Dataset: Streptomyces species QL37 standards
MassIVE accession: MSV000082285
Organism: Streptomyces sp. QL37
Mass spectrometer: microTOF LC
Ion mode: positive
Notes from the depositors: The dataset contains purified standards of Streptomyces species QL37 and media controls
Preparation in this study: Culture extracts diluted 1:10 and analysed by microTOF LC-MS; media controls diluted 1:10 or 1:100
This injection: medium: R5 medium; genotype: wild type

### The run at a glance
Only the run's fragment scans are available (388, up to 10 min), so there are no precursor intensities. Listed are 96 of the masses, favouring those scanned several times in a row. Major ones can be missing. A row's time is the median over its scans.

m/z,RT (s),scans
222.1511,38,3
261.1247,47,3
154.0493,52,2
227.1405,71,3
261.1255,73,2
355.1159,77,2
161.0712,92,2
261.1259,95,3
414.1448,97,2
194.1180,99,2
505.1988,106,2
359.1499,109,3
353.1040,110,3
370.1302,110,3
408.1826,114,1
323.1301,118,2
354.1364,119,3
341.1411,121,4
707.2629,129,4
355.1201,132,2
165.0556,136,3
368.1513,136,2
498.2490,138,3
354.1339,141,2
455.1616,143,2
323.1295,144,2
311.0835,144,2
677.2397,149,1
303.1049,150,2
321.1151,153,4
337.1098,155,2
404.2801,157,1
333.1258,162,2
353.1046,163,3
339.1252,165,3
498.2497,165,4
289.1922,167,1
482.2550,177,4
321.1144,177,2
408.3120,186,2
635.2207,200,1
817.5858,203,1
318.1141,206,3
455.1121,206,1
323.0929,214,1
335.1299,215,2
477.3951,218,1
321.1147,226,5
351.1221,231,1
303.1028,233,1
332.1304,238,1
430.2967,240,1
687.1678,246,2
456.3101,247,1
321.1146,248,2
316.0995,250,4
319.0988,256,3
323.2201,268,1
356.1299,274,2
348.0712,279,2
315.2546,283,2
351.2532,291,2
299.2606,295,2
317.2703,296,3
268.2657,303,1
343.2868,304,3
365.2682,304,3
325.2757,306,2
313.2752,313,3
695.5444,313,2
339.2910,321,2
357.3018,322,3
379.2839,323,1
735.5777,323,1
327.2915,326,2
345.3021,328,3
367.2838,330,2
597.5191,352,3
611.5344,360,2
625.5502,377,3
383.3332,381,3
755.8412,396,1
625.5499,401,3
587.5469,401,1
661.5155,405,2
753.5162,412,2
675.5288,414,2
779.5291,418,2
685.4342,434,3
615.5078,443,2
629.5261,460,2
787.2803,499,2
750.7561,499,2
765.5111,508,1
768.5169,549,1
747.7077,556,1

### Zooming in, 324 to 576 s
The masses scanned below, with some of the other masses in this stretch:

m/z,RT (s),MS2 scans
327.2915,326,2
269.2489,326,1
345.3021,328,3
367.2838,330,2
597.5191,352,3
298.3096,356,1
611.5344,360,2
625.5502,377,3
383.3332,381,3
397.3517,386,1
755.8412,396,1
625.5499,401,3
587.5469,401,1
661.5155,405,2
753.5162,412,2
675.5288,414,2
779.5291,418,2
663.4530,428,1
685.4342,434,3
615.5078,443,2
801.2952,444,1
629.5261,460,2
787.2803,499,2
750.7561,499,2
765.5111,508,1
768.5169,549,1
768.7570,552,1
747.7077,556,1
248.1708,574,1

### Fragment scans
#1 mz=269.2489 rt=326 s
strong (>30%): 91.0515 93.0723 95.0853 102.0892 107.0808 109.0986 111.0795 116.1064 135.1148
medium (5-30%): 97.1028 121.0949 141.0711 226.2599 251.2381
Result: Ion C17H33O2+, likely [M+H]+ of C17H32O2; structure open. Some main peaks are unassigned, so the spectrum may be mixed.

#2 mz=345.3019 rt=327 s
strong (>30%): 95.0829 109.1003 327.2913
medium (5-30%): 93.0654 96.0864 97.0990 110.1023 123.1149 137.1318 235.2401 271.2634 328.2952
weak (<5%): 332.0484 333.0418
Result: Tentative composition C20H41O4+. Confidence 0.73.
Assigned peaks:
- m/z 109.1003 C8H13+
- m/z 123.1149 C9H15+
- m/z 137.1318 C10H17+
- m/z 235.2401 C17H31+
- m/z 271.2634 C17H35O2+ (loss of C3H6O2)
- m/z 327.2913 C20H39O3+ (loss of H2O)

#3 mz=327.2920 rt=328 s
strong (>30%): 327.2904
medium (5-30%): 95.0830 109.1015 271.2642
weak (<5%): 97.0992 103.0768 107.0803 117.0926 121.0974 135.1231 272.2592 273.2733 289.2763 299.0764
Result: Tentative composition C20H39O3+. Confidence 0.76.
Ranked candidates for C20H38O3 [M+H]+:
- oxiran-2-ylmethyl heptadecanoate, CCCCCCCCCCCCCCCCC(=O)OCC1CO1 (0.14)
- not listed (0.86)
Assigned peaks:
- m/z 103.0768 C5H11O2+
- m/z 109.1015 C8H13+
- m/z 117.0926 C6H13O2+
- m/z 271.2642 C17H35O2+ (loss of C3H4O)
- m/z 289.2763 C17H37O3+ (loss of C3H2)
- m/z 327.2904 C20H39O3+ precursor

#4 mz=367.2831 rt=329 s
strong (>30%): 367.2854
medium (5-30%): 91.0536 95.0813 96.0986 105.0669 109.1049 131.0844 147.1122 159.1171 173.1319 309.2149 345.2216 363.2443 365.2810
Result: Tentative composition C20H40NaO4+. This ion alone may not settle the call.

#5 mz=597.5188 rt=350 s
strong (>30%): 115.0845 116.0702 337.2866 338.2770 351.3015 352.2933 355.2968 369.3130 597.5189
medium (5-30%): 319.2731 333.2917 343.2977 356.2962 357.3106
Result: Composition C35H69N2O5+; not identified further. Confidence 1.00. Class: Carboxylic acids and derivatives.
Assigned peaks:
- m/z 116.0702 C5H10NO2+
- m/z 319.2731 C20H35N2O+
- m/z 337.2866 C20H37N2O2+
- m/z 343.2977 C19H39N2O3+
- m/z 351.3015 C21H39N2O2+
- m/z 355.2968 C20H39N2O3+
- m/z 357.3106 C20H41N2O3+
- m/z 369.3130 C21H41N2O3+
- m/z 597.5189 C35H69N2O5+ precursor

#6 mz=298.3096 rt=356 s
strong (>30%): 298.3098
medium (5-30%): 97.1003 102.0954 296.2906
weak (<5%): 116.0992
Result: Tentative composition C19H40NO+.

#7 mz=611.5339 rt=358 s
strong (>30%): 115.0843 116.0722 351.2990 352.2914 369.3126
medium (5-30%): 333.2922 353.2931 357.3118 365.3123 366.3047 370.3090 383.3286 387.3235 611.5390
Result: Composition C36H71N2O5+; not identified further. Confidence 1.00. Class: Carboxylic acids and derivatives.
Assigned peaks:
- m/z 116.0722 C5H10NO2+
- m/z 333.2922 C21H37N2O+
- m/z 351.2990 C21H39N2O2+
- m/z 357.3118 C20H41N2O3+
- m/z 365.3123 C22H41N2O2+
- m/z 369.3126 C21H41N2O3+
- m/z 383.3286 C22H43N2O3+
- m/z 387.3235 C21H43N2O4+
- m/z 611.5390 C36H71N2O5+ precursor

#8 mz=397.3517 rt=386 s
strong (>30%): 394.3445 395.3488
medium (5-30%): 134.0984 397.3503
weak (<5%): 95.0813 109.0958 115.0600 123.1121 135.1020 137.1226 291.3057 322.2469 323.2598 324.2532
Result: Tentative composition C28H45O+. This scan alone may not settle the call. Some main peaks are unassigned, so the spectrum may be mixed.

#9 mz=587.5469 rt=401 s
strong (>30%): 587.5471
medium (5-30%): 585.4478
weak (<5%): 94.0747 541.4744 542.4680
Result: Composition C36H72N2NaO2+; not identified further. This ion alone may not settle the call.

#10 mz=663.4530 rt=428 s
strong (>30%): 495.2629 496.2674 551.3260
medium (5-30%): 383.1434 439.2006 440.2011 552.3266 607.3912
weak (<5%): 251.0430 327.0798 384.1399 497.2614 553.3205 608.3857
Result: Neutral formula C42H63O4P ([M+H]+); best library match Tris(2,4-di-tert-butylphenyl)phosphate, SMILES CC(C)(C)c1ccc(OP(=O)(Oc2ccc(C(C)(C)C)cc2C(C)(C)C)Oc2ccc(C(C)(C)C)cc2C(C)(C)C)c(C(C)(C)C)c1.
Assigned peaks:
- m/z 383.1434 C22H24O4P+
- m/z 439.2006 C26H32O4P+
- m/z 495.2629 C30H40O4P+ (loss of C12H24)
- m/z 551.3260 C34H48O4P+ (loss of C8H16)
- m/z 607.3912 C38H56O4P+ (loss of C4H8)

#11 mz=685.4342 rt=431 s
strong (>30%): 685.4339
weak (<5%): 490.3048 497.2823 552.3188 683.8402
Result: Composition C42H63NaO4P+; not identified further. This ion alone may not settle the call.

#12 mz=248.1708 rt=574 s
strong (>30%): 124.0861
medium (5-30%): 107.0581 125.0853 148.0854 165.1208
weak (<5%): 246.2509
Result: Tentative composition C12H19N6+. The selected precursor is its M+1 isotope peak. Confidence 0.66.

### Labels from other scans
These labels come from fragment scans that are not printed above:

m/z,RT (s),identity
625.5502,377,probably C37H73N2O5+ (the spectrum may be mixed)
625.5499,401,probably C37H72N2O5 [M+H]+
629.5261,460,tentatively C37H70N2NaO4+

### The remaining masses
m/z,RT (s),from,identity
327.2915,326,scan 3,tentatively C20H39O3+
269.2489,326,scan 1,probably C17H32O2 [M+H]+ (the spectrum may be mixed)
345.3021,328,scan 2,tentatively C20H41O4+
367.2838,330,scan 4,tentatively C20H40NaO4+
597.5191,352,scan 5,C35H69N2O5+
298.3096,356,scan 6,tentatively C19H40NO+
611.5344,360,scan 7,C36H71N2O5+
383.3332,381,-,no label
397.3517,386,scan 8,tentatively C28H45O+ (the spectrum may be mixed)
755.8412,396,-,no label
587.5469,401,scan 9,probably C36H72N2NaO2+
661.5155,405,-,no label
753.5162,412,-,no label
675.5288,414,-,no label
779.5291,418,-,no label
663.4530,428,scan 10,"putatively Tris(2,4-di-tert-butylphenyl)phosphate, C42H63O4P [M+H]+, usually a lab contaminant"
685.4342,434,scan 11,probably C42H63NaO4P+
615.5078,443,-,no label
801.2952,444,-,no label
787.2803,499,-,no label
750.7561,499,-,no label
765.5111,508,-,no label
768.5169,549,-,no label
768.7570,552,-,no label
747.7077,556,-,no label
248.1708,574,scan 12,perhaps an isotope peak of C12H19N6+